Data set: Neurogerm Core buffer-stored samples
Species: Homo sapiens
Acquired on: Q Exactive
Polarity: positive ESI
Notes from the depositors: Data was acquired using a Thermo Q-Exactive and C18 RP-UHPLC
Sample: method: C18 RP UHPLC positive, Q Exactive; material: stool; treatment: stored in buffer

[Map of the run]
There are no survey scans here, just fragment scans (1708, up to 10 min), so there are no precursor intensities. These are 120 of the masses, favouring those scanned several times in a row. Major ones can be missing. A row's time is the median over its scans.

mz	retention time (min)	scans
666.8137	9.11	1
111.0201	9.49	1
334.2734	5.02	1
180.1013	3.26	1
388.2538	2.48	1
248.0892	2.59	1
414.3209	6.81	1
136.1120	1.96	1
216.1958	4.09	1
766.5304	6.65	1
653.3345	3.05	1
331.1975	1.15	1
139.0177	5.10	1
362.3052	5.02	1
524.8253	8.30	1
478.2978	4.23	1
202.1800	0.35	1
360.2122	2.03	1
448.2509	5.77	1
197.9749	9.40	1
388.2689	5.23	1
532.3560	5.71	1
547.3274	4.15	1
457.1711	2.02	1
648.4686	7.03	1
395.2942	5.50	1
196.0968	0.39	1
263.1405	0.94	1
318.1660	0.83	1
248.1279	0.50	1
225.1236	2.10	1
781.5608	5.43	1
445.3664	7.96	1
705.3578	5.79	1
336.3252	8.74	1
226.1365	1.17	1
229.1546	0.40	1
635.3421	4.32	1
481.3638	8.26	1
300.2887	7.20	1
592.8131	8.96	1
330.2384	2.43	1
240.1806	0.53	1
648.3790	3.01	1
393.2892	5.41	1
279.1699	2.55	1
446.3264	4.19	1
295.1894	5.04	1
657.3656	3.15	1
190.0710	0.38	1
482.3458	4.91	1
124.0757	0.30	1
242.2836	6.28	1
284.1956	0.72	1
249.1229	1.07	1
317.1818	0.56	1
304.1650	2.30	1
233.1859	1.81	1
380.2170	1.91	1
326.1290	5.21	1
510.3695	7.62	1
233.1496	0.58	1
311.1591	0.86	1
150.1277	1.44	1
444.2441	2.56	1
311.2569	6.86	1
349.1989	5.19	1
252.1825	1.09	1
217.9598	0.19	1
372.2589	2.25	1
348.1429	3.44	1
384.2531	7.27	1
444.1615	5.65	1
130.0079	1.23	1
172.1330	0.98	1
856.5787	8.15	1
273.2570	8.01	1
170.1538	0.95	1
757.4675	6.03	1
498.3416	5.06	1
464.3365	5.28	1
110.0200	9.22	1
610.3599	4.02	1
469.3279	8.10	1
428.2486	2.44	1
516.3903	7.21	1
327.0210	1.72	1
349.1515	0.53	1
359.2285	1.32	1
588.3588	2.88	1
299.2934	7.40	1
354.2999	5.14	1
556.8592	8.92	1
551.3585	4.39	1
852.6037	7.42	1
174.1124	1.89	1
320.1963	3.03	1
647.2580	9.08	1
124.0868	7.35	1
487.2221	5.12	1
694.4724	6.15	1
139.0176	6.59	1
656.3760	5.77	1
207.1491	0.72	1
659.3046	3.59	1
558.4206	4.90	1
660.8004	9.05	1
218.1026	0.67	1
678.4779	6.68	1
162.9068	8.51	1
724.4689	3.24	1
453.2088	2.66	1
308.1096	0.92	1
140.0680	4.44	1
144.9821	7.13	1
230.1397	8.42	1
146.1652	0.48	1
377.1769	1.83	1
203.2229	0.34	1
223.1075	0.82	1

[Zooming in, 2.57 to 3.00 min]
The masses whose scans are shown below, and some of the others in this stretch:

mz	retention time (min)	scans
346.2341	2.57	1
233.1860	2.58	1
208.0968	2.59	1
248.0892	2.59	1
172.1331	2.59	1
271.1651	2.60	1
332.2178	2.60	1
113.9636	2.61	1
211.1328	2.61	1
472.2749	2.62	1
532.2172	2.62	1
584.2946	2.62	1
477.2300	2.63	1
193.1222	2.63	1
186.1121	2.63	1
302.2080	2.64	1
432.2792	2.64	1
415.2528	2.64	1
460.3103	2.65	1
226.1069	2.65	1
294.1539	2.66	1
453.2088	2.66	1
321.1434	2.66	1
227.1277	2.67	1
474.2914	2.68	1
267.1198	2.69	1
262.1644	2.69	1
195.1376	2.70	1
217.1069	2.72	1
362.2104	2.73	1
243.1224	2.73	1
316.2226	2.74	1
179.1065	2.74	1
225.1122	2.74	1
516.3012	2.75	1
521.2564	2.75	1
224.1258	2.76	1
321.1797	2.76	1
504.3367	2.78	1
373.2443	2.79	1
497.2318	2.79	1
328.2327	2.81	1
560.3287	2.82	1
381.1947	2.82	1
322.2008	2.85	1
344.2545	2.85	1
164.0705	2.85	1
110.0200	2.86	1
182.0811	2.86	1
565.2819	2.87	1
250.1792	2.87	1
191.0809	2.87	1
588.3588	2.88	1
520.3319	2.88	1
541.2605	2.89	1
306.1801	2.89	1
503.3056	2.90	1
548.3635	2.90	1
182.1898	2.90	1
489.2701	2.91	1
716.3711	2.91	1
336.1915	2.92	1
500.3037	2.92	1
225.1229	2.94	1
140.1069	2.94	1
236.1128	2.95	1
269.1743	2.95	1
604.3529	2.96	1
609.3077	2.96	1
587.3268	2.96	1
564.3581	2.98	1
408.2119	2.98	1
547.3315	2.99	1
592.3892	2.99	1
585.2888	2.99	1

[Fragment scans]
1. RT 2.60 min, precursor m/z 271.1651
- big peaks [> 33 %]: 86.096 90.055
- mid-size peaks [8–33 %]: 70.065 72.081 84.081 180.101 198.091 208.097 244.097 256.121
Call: Tentative composition C13H23N2O4+. (p = 0.61).
Peaks: 208.097: C11H14NO3+; 180.101: C10H14NO2+; 90.055: C3H8NO2+; 86.096: C5H12N+; 84.081: C5H10N+; 72.081: C4H10N+; 70.065: C4H8N+

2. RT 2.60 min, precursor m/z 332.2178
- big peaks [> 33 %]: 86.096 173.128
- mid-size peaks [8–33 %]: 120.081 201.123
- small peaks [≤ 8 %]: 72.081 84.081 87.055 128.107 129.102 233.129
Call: C15H30N3O5+; most likely C15H29N3O5 as [M+H]+. No structure assigned. (p = 0.97).
Ranked candidates for C15H29N3O5 [M+H]+: Ser-Ile-Ile, CCC(C)C(NC(=O)C(NC(=O)C(N)CO)C(C)CC)C(=O)O (0.16); Ser-Ile-Leu, CCC(C)C(NC(=O)C(N)CO)C(=O)NC(CC(C)C)C(=O)O (0.10); Ser-Leu-Leu, CC(C)CC(NC(=O)C(CC(C)C)NC(=O)C(N)CO)C(=O)O (0.04); Ser-Leu-Ile, CCC(C)C(NC(=O)C(CC(C)C)NC(=O)C(N)CO)C(=O)O (0.04); something else (0.66)
Peaks: 233.129: C13H17N2O2+; 201.123: C9H17N2O3+; 173.128: C8H17N2O2+; 129.102: C6H13N2O+; 128.107: C7H14NO+; 120.081: C8H10N+; 87.055: C3H7N2O+; 86.096: C5H12N+; 84.081: C5H10N+; 72.081: C4H10N+

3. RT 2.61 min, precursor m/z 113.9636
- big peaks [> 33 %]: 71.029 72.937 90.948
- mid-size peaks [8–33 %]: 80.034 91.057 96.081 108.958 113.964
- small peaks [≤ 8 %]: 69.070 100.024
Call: Reads as iron adduct ion (FeC2H4NO+). (p = 0.97)

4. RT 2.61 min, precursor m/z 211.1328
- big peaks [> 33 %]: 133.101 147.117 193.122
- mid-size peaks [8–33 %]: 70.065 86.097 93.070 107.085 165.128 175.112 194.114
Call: Neutral losses: H2O to 193.122, 2 H2O to 175.112, CH2O2 to 165.128, CH2O2 + H2O to 147.117. Fragments with one fitting formula: 165.128 C11H17O+, 147.117 C11H15+, 133.101 C10H13+, 107.085 C8H11+, 93.070 C7H9+, 86.097 C5H12N+.

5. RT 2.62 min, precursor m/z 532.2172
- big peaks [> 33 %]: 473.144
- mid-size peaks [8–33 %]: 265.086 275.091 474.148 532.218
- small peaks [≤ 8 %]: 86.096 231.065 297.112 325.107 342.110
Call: Formula candidates: C27H34NO10+, score 0.76. Under C27H34NO10+: fragment formulas: 473.144 C24H25O10+, 325.107 C19H17O5+, 297.112 C18H17O4+, 275.091 C15H15O5+, 265.086 C17H13O3+, 231.065 C13H11O4+. Neutral losses: C3H9N to 473.144.

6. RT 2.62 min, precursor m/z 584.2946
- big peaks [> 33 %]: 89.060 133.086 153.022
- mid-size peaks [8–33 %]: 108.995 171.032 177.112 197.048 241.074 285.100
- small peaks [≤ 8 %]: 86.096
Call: Fragments with one fitting formula: 133.086 C6H13O3+, 89.060 C4H9O2+, 86.096 C5H12N+.

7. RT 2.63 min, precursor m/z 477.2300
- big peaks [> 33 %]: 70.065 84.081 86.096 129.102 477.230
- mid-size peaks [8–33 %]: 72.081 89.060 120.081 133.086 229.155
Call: Fragments with one fitting formula: 133.086 C6H13O3+, 129.102 C6H13N2O+, 120.081 C8H10N+, 89.060 C4H9O2+, 86.096 C5H12N+, 84.081 C5H10N+, 72.081 C4H10N+, 70.065 C4H8N+.

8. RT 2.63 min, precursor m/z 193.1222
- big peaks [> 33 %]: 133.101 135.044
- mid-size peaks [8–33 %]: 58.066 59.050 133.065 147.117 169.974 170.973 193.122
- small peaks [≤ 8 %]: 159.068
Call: C12H17O2+; most likely C12H16O2 as [M+H]+. No structure assigned. (p = 0.72).
Peaks: 193.122: C12H17O2+ precursor; 147.117: C11H15+; 135.044: C8H7O2+; 133.101: C10H13+; 133.065: C9H9O+; 59.050: C3H7O+

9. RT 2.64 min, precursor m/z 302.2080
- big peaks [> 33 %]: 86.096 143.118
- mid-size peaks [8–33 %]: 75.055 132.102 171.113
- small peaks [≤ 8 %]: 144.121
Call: C14H28N3O4+; most likely C14H27N3O4 as [M+H]+. No structure assigned. (p = 0.99).
Ranked candidates for C14H27N3O4 [M+H]+: Gly-Ile-Ile, CCC(C)C(NC(=O)C(NC(=O)CN)C(C)CC)C(=O)O (0.17); Gly-Leu-Ile, CCC(C)C(NC(=O)C(CC(C)C)NC(=O)CN)C(=O)O (0.05); Gly-Ile-Leu, CCC(C)C(NC(=O)CN)C(=O)NC(CC(C)C)C(=O)O (0.04); something else (0.74)
Peaks: 171.113: C8H15N2O2+; 143.118: C7H15N2O+; 132.102: C6H14NO2+; 86.096: C5H12N+; 75.055: C2H7N2O+

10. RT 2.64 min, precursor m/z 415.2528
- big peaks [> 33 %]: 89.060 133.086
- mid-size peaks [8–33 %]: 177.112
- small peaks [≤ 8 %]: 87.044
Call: Level 3: C18H38O10 | [M+H]+ | Nonaethylene glycol or isomer | C(COCCOCCOCCOCCOCCO)OCCOCCOCCO. Class: Organooxygen compounds.
Peaks: 177.112: C8H17O4+; 133.086: C6H13O3+; 89.060: C4H9O2+; 87.044: C4H7O2+

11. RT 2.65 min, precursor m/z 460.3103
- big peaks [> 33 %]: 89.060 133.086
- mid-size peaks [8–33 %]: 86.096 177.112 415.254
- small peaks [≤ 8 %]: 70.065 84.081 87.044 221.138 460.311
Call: Tentatively PEG-10EO, CCOCCOCCOCCOCCOCCOCCOCCOCCOCCO (C20H42O10, [M+NH4]+). (p = 0.54).
Ranked candidates for C20H42O10 [M+NH4]+: PEG-10EO, CCOCCOCCOCCOCCOCCOCCOCCOCCOCCO (0.54); something else (0.46)
Peaks: 460.311: C20H46NO10+ precursor; 415.254: C18H39O10+; 177.112: C8H17O4+; 133.086: C6H13O3+; 89.060: C4H9O2+; 87.044: C4H7O2+

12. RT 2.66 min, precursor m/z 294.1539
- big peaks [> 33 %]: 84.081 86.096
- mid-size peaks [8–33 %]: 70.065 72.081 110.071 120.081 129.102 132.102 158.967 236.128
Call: Tentative composition C12H24NO7+. Another ion of the same compound would help confirm this. (p = 0.51).
Peaks: 132.102: C6H14NO2+; 120.081: C8H10N+; 86.096: C5H12N+; 84.081: C5H10N+; 72.081: C4H10N+; 70.065: C4H8N+

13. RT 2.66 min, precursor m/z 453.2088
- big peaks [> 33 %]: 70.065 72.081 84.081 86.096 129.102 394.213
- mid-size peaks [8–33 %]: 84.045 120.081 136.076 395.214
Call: Appears at about the same time as scan 10, and the two masses fit one molecule, C18H38O10, as [M+H]+ there and [M+K]+ here. Without that clue: Neutral losses: C12H20O10 to 129.102. Fragments with one fitting formula: 136.076 C8H10NO+, 129.102 C6H13N2O+, 120.081 C8H10N+, 86.096 C5H12N+, 84.081 C5H10N+, 84.045 C4H6NO+, 72.081 C4H10N+, 70.065 C4H8N+.

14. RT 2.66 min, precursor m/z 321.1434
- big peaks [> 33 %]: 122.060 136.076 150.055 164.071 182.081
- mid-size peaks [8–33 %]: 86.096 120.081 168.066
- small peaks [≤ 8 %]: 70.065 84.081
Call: C16H21N2O5+; most likely C16H20N2O5 as [M+H]+. No structure assigned. (p = 0.83). Likely class: Carboxylic acids and derivatives. A better scan would help confirm this.
Ranked candidates for C16H20N2O5 [M+H]+: CC(=O)NC(Cc1ccc(O)cc1)C(=O)N1CCCC1C(=O)O (in silico) (0.05); O=C(O)C(Cc1ccccc1)NCC(=O)N1CCCC1C(=O)O (in silico) (0.05); Z-ala-pro-oh, CC(NC(=O)OCc1ccccc1)C(=O)N1CCCC1C(=O)O (0.03); something else (0.87)
Peaks: 182.081: C9H12NO3+; 168.066: C8H10NO3+; 164.071: C9H10NO2+; 150.055: C8H8NO2+; 136.076: C8H10NO+; 122.060: C7H8NO+; 120.081: C8H10N+; 86.096: C5H12N+; 84.081: C5H10N+; 70.065: C4H8N+

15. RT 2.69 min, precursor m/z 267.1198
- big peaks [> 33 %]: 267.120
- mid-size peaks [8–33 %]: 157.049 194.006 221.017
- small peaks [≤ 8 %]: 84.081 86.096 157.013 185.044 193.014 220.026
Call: Fragments with one fitting formula: 86.096 C5H12N+.

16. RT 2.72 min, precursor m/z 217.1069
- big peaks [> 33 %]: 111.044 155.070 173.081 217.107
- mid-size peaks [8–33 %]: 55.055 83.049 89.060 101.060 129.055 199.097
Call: [M+H]+ of C10H16O5; a weak lead is Lactone G (AA-DEG), O=C1CCCCC(=O)OCCOCCO1 or something close to it. (p = 0.63).
Ranked candidates for C10H16O5 [M+H]+: Lactone G (AA-DEG), O=C1CCCCC(=O)OCCOCCO1 (0.46); something else (0.54)
Peaks: 217.107: C10H17O5+ precursor; 199.097: C10H15O4+; 173.081: C8H13O4+; 155.070: C8H11O3+; 129.055: C6H9O3+; 111.044: C6H7O2+; 101.060: C5H9O2+; 89.060: C4H9O2+; 83.049: C5H7O+; 55.055: C4H7+

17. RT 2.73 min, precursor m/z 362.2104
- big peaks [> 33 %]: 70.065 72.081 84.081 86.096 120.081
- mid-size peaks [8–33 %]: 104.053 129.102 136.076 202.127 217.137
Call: C16H32N3O4S+; most likely C16H31N3O4S as [M+H]+. No structure assigned. A better scan would help confirm this. (p = 0.79).
Ranked candidates for C16H31N3O4S [M+H]+: Met-Ile-Val, CCC(C)C(NC(=O)C(N)CCSC)C(=O)NC(C(=O)O)C(C)C (0.08); Met-Leu-Val, CSCCC(N)C(=O)NC(CC(C)C)C(=O)NC(C(=O)O)C(C)C (0.07); something else (0.85)
Peaks: 217.137: C10H21N2OS+; 202.127: C10H20NOS+; 136.076: C8H10NO+; 129.102: C6H13N2O+; 120.081: C8H10N+; 104.053: C4H10NS+; 86.096: C5H12N+; 84.081: C5H10N+; 72.081: C4H10N+; 70.065: C4H8N+

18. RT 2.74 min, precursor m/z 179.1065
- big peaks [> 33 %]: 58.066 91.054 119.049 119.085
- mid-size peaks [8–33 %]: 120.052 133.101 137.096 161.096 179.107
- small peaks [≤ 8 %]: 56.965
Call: C11H15O2+; most likely C11H14O2 as [M+H]+. No structure assigned. (p = 0.88).
Peaks: 179.107: C11H15O2+ precursor; 161.096: C11H13O+; 137.096: C9H13O+; 133.101: C10H13+; 119.085: C9H11+; 119.049: C8H7O+; 91.054: C7H7+

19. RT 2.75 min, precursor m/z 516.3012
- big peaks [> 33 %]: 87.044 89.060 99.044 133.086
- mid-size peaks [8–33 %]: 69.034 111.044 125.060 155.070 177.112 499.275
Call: Tentative composition C22H46NO12+. (p = 0.69).
Ranked candidates for C22H42O12 [M+NH4]+: OCCOCCOCCOCCOC1COC2C(OCCOCCOCCOCCO)COC12 (0.28); O=C(CCCCC(=O)OCCOCCOCCOCCO)OCCOCCOCCOCCO (0.06); OCCOCCOCCOCCOCCOC1COC2C(OCCOCCOCCO)COC12 (in silico) (0.03); something else (0.63)
Peaks: 499.275: C22H43O12+; 177.112: C8H17O4+; 155.070: C8H11O3+; 133.086: C6H13O3+; 125.060: C7H9O2+; 111.044: C6H7O2+; 99.044: C5H7O2+; 89.060: C4H9O2+; 87.044: C4H7O2+; 69.034: C4H5O+

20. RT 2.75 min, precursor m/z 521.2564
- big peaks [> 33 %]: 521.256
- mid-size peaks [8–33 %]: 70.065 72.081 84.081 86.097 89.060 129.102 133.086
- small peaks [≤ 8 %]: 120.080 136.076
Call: Fragments with one fitting formula: 136.076 C8H10NO+, 133.086 C6H13O3+, 129.102 C6H13N2O+, 120.080 C8H10N+, 89.060 C4H9O2+, 86.097 C5H12N+, 84.081 C5H10N+, 72.081 C4H10N+, 70.065 C4H8N+.

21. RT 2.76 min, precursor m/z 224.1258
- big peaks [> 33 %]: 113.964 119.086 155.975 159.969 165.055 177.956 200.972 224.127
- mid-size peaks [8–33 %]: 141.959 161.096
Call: Reads as inorganic or metal-containing ion. (p = 0.80)

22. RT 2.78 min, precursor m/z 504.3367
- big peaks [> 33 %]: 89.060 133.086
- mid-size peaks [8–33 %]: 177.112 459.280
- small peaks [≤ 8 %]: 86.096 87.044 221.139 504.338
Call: Tentatively CCOCCOCCOCCOCCOCCOCCOCCOCCOCCOCCO (C22H46O11, [M+NH4]+). (p = 0.64).
Ranked candidates for C22H46O11 [M+NH4]+: CCOCCOCCOCCOCCOCCOCCOCCOCCOCCOCCO (0.64); OCCOCCOCCOCCOCCCCOCCOCCOCCOCCOCCO (0.03); something else (0.33)
Peaks: 504.338: C22H50NO11+ precursor; 459.280: C20H43O11+; 221.139: C10H21O5+; 177.112: C8H17O4+; 133.086: C6H13O3+; 89.060: C4H9O2+; 87.044: C4H7O2+

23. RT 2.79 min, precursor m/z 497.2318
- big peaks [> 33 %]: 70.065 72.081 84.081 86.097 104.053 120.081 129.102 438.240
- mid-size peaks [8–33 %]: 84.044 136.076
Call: Fragments with one fitting formula: 136.076 C8H10NO+, 120.081 C8H10N+, 86.097 C5H12N+, 84.081 C5H10N+, 84.044 C4H6NO+, 72.081 C4H10N+, 70.065 C4H8N+.

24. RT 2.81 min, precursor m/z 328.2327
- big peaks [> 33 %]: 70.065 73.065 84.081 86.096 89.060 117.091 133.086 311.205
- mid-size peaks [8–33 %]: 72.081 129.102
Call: The ion is C14H34NO7+. (p = 0.91). Likely class: Organooxygen compounds. A better scan would help confirm this.
Peaks: 311.205: C14H31O7+; 133.086: C6H13O3+; 117.091: C6H13O2+; 89.060: C4H9O2+; 73.065: C4H9O+

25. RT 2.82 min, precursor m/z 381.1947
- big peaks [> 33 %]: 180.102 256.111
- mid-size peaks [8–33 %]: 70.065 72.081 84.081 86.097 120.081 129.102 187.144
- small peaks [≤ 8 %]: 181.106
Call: Tentative composition C18H29N4O3S+. (p = 0.69).
Peaks: 256.111: C11H18N3O2S+; 187.144: C9H19N2O2+; 180.102: C10H14NO2+; 129.102: C6H13N2O+; 120.081: C8H10N+; 86.097: C5H12N+; 84.081: C5H10N+; 72.081: C4H10N+; 70.065: C4H8N+

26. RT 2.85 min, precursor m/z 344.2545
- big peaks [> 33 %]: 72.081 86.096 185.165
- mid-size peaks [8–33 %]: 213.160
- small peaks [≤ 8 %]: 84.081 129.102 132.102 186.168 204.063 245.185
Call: C17H34N3O4+; most likely C17H33N3O4 as [M+H]+. No structure assigned. (p = 0.99). Likely class: Polypeptides.
Ranked candidates for C17H33N3O4 [M+H]+: Val-Ile-Ile, CCC(C)C(NC(=O)C(NC(=O)C(N)C(C)C)C(C)CC)C(=O)O (0.06); Val-Ile-Leu, CCC(C)C(NC(=O)C(N)C(C)C)C(=O)NC(CC(C)C)C(=O)O (0.04); Val-Leu-Ile, CCC(C)C(NC(=O)C(CC(C)C)NC(=O)C(N)C(C)C)C(=O)O (0.03); something else (0.87)
Peaks: 245.185: C12H25N2O3+; 213.160: C11H21N2O2+; 185.165: C10H21N2O+; 132.102: C6H14NO2+; 86.096: C5H12N+; 84.081: C5H10N+; 72.081: C4H10N+

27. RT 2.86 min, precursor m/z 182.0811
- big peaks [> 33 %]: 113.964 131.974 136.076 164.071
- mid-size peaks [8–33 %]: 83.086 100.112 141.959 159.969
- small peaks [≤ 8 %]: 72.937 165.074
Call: Tentative composition C9H12NO3+. (p = 0.68).
Ranked candidates for C9H11NO3 [M+H]+: Tyrosine, NC(Cc1ccc(O)cc1)C(=O)O (0.10); something else (0.90)
Peaks: 164.071: C9H10NO2+; 136.076: C8H10NO+; 83.086: C6H11+

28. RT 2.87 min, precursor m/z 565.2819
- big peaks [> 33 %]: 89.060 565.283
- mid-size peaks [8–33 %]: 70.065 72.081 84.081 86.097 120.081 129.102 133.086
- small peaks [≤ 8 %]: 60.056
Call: Fragments with one fitting formula: 133.086 C6H13O3+, 120.081 C8H10N+, 89.060 C4H9O2+, 86.097 C5H12N+, 84.081 C5H10N+, 72.081 C4H10N+, 70.065 C4H8N+.

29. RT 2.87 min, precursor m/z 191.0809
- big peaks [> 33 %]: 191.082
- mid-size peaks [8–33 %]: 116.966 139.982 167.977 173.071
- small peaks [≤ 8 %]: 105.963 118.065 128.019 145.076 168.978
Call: The ion is C10H11N2O2+. Possibly formed in the source.

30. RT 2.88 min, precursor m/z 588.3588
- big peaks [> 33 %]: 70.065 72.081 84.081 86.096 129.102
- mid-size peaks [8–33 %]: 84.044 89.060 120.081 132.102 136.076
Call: Tentative composition C26H54NO13+. A better scan would help confirm this. (p = 0.90).
Peaks: 89.060: C4H9O2+

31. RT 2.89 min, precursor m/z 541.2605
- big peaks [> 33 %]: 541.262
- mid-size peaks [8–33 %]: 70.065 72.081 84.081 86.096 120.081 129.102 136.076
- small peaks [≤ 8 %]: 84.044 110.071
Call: Formula candidates: C23H37N6O9+, score 0.12. Fragments with one fitting formula: 136.076 C8H10NO+, 129.102 C6H13N2O+, 120.081 C8H10N+, 86.096 C5H12N+, 84.081 C5H10N+, 84.044 C4H6NO+, 72.081 C4H10N+, 70.065 C4H8N+.

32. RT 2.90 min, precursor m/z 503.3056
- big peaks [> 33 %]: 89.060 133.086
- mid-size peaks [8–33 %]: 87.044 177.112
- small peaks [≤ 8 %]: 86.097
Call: C22H46O12, seen as [M+H]+. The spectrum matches undecaethylene glycol, OCCOCCOCCOCCOCCOCCOCCOCCOCCOCCOCCO (MSI level 2). No standard was run, so an isomer is possible.
Peaks: 177.112: C8H17O4+ (piece *CCOCCOCCOCCO); 133.086: C6H13O3+ (piece *CCOCCOCCO); 89.060: C4H9O2+ (piece *CCOCCO); 87.044: C4H7O2+

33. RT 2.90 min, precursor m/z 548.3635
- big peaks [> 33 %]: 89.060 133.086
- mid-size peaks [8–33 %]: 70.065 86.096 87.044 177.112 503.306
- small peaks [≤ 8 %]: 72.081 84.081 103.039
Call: Tentative composition C24H54NO12+. (p = 0.66).
Peaks: 503.306: C22H47O12+; 177.112: C8H17O4+; 133.086: C6H13O3+; 103.039: C4H7O3+; 89.060: C4H9O2+; 87.044: C4H7O2+; 86.096: C5H12N+; 84.081: C5H10N+; 72.081: C4H10N+; 70.065: C4H8N+

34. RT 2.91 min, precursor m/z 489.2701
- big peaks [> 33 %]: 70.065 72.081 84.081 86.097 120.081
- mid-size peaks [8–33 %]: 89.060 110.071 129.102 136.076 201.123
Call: Formula candidates: C25H37N4O6+, score 0.12. Fragments with one fitting formula: 136.076 C8H10NO+, 120.081 C8H10N+, 89.060 C4H9O2+, 86.097 C5H12N+, 84.081 C5H10N+, 72.081 C4H10N+, 70.065 C4H8N+.

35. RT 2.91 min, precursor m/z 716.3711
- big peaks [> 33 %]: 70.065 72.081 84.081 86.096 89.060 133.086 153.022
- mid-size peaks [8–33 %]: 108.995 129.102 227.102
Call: Fragments with one fitting formula: 129.102 C6H13N2O+, 89.060 C4H9O2+, 86.096 C5H12N+, 84.081 C5H10N+, 72.081 C4H10N+, 70.065 C4H8N+.

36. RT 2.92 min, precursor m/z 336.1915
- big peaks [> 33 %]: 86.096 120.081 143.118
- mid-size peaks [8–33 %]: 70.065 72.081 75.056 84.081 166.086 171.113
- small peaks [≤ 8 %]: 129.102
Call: C17H26N3O4+; most likely C17H25N3O4 as [M+H]+. No structure assigned. (p = 0.95).
Ranked candidates for C17H25N3O4 [M+H]+: Gly-Ile-Phe, CCC(C)C(NC(=O)CN)C(=O)NC(Cc1ccccc1)C(=O)O (0.22); Gly-Leu-Phe, CC(C)CC(NC(=O)CN)C(=O)NC(Cc1ccccc1)C(=O)O (0.19); something else (0.59)
Peaks: 171.113: C8H15N2O2+; 166.086: C9H12NO2+; 143.118: C7H15N2O+; 129.102: C6H13N2O+; 120.081: C8H10N+; 86.096: C5H12N+; 84.081: C5H10N+; 75.056: C2H7N2O+; 72.081: C4H10N+; 70.065: C4H8N+

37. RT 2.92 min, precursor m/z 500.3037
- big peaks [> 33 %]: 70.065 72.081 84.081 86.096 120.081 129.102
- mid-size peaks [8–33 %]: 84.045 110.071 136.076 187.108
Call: Fragments with one fitting formula: 136.076 C8H10NO+, 129.102 C6H13N2O+, 120.081 C8H10N+, 110.071 C5H8N3+, 86.096 C5H12N+, 84.081 C5H10N+, 84.045 C4H6NO+, 72.081 C4H10N+, 70.065 C4H8N+.

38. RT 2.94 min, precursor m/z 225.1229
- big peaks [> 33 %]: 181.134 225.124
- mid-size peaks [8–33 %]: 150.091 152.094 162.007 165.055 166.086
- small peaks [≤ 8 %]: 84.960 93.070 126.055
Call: C11H17N2O3+; most likely C11H16N2O3 as [M+H]+. No structure assigned. (p = 0.78).
Peaks: 225.124: C11H17N2O3+ precursor; 181.134: C10H17N2O+; 166.086: C9H12NO2+; 165.055: C9H9O3+; 152.094: C8H12N2O+•; 150.091: C9H12NO+; 126.055: C6H8NO2+; 93.070: C7H9+

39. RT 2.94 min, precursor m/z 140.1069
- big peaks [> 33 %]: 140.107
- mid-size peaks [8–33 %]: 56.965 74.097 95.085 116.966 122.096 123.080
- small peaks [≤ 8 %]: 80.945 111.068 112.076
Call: The ion is C8H14NO+. (p = 0.97).
Peaks: 140.107: C8H14NO+ precursor; 123.080: C8H11O+; 122.096: C8H12N+; 112.076: C6H10NO+; 95.085: C7H11+; 74.097: C4H12N+

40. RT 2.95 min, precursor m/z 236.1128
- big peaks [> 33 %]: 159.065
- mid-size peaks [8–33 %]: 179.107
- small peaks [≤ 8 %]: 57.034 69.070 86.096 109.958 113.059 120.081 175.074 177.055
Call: [M+NH4]+ of C9H14O6, probably triacetin, CC(=O)OCC(COC(C)=O)OC(C)=O. (p = 0.85).
Ranked candidates for C9H14O6 [M+NH4]+: triacetin, CC(=O)OCC(COC(C)=O)OC(C)=O (0.85); something else (0.15)
Peaks: 159.065: C7H11O4+; 113.059: C6H9O2+; 69.070: C5H9+; 57.034: C3H5O+

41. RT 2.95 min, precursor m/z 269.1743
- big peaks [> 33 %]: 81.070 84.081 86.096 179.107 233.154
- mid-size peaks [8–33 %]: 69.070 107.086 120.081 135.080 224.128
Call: Neutral losses: 2 H2O to 233.154. Fragments with one fitting formula: 135.080 C9H11O+, 120.081 C8H10N+, 107.086 C8H11+, 86.096 C5H12N+, 84.081 C5H10N+, 81.070 C6H9+, 69.070 C5H9+.

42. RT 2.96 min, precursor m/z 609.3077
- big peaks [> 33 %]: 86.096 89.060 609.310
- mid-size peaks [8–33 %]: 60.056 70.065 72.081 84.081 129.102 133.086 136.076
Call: Fragments with one fitting formula: 136.076 C8H10NO+, 89.060 C4H9O2+, 86.096 C5H12N+, 84.081 C5H10N+, 72.081 C4H10N+, 70.065 C4H8N+.

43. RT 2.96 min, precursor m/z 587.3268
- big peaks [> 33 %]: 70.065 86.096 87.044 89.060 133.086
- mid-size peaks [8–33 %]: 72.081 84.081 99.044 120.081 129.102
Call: Fragments with one fitting formula: 120.081 C8H10N+, 89.060 C4H9O2+, 87.044 C4H7O2+, 86.096 C5H12N+, 84.081 C5H10N+, 72.081 C4H10N+, 70.065 C4H8N+.

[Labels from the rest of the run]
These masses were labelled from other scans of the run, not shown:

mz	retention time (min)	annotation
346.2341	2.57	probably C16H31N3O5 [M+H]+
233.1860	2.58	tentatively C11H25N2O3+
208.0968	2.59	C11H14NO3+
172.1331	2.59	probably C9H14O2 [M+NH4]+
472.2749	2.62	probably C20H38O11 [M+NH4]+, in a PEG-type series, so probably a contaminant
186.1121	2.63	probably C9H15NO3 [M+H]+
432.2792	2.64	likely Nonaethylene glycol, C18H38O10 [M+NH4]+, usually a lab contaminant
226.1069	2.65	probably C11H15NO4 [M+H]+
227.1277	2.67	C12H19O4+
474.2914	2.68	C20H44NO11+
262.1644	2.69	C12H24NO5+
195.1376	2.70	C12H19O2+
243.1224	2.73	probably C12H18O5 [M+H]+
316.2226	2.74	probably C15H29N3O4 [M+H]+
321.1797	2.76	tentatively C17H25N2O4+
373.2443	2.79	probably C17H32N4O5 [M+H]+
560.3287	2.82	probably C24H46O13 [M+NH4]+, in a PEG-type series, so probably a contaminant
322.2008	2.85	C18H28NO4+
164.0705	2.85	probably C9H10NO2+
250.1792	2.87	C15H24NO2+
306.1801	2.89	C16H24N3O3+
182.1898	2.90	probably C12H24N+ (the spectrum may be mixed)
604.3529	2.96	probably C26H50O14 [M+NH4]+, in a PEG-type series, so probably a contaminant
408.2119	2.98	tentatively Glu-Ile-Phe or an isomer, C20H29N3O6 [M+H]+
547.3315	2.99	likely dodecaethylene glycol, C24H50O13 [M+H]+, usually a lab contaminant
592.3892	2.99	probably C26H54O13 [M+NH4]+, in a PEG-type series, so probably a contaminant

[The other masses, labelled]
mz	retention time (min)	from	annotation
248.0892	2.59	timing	probably [M+Na]+ of the molecule that gives 226.1069 (C11H15NO4)
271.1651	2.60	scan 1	tentatively C13H23N2O4+
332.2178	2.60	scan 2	probably C15H29N3O5 [M+H]+
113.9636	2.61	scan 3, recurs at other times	probably an iron adduct ion (perhaps background, or a peak's tail)
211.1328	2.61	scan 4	unknown
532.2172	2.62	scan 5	unknown
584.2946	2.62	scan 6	unknown
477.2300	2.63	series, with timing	probably [M+Na]+ of the molecule that gives 472.2749 (C20H38O11), in a PEG-type series, so probably a contaminant
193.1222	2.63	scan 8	probably C12H16O2 [M+H]+
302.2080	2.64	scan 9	probably C14H27N3O4 [M+H]+
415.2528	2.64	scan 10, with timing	probably [M+H]+ of the molecule that gives 432.2792 (likely Nonaethylene glycol), usually a lab contaminant
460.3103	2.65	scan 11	tentatively PEG-10EO, C20H42O10 [M+NH4]+, usually a lab contaminant
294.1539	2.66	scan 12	tentatively C12H24NO7+
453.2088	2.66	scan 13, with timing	probably [M+K]+ of the molecule that gives 432.2792 (likely Nonaethylene glycol), usually a lab contaminant
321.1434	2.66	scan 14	probably C16H20N2O5 [M+H]+
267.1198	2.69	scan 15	unknown
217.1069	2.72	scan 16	tentatively Lactone G (AA-DEG) or an isomer, C10H16O5 [M+H]+, usually a lab contaminant
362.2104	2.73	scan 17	probably C16H31N3O4S [M+H]+
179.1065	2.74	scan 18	probably C11H14O2 [M+H]+
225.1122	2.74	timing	probably [M+H-H2O]+ of the molecule that gives 243.1224 (C12H18O5)
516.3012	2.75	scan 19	tentatively C22H46NO12+, in a PEG-type series, so probably a contaminant
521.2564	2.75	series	likely a PEG-type polymer or detergent, one of a series with steps of C2H4O
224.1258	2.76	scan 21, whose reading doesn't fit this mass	unknown
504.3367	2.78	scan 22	tentatively CCOCCOCCOCCOCCOCCOCCOCCOCCOCCOCCO, C22H46O11 [M+NH4]+, usually a lab contaminant
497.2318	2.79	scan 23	unknown
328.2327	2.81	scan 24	probably C14H34NO7+
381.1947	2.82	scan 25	tentatively C18H29N4O3S+
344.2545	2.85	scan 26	probably C17H33N3O4 [M+H]+
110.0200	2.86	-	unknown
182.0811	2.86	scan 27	tentatively C9H12NO3+
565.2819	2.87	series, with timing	probably [M+Na]+ of the molecule that gives 560.3287 (C24H46O13), in a PEG-type series, so probably a contaminant
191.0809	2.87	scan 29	probably C10H11N2O2+
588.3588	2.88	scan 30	tentatively C26H54NO13+
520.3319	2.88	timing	probably [M+NH4]+ of the molecule that gives 503.3056 (putatively undecaethylene glycol), usually a lab contaminant
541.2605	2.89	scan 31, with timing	probably [M+K]+ of the molecule that gives 503.3056 (putatively undecaethylene glycol), usually a lab contaminant
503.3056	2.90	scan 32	putatively undecaethylene glycol, C22H46O12 [M+H]+, usually a lab contaminant
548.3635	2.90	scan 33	tentatively C24H54NO12+, in a PEG-type series, so probably a contaminant
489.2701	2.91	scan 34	unknown
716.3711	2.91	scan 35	unknown
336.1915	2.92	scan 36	probably C17H25N3O4 [M+H]+
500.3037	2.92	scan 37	unknown
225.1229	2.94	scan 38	probably C11H16N2O3 [M+H]+
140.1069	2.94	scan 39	C8H14NO+
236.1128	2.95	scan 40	likely triacetin, C9H14O6 [M+NH4]+
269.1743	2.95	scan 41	unknown
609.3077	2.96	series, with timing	probably [M+Na]+ of the molecule that gives 604.3529 (C26H50O14), in a PEG-type series, so probably a contaminant
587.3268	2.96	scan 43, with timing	probably [M+H]+ of the molecule that gives 604.3529 (C26H50O14), in a PEG-type series, so probably a contaminant
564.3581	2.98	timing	probably [M+NH4]+ of the molecule that gives 547.3315 (likely dodecaethylene glycol), usually a lab contaminant
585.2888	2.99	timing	probably [M+K]+ of the molecule that gives 547.3315 (likely dodecaethylene glycol), usually a lab contaminant

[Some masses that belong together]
- At 2.62 min, 2 masses probably come from one molecule, C20H38O11, in a PEG-type series, so probably a contaminant: 472.2749 [M+NH4]+ and 477.2300 [M+Na]+.
- At 2.64 min, 3 masses probably come from one molecule, likely Nonaethylene glycol (C18H38O10), usually a lab contaminant: 432.2792 [M+NH4]+, 415.2528 [M+H]+ and 453.2088 [M+K]+.
- At 2.65 min, 2 masses probably come from one molecule, C11H15NO4: 226.1069 [M+H]+ and 248.0892 [M+Na]+.
- At 2.73 min, 2 masses probably come from one molecule, C12H18O5: 243.1224 [M+H]+ and 225.1122 [M+H-H2O]+.
- At 2.82 min, 2 masses probably come from one molecule, C24H46O13, in a PEG-type series, so probably a contaminant: 560.3287 [M+NH4]+ and 565.2819 [M+Na]+.
- At 2.90 min, 3 masses probably come from one molecule, putatively undecaethylene glycol (C22H46O12), usually a lab contaminant: 503.3056 [M+H]+, 520.3319 [M+NH4]+ and 541.2605 [M+K]+.
- At 2.96 min, 3 masses probably come from one molecule, C26H50O14, in a PEG-type series, so probably a contaminant: 604.3529 [M+NH4]+, 587.3268 [M+H]+ and 609.3077 [M+Na]+.
- At 2.99 min, 3 masses probably come from one molecule, likely dodecaethylene glycol (C24H50O13), usually a lab contaminant: 547.3315 [M+H]+, 564.3581 [M+NH4]+ and 585.2888 [M+K]+.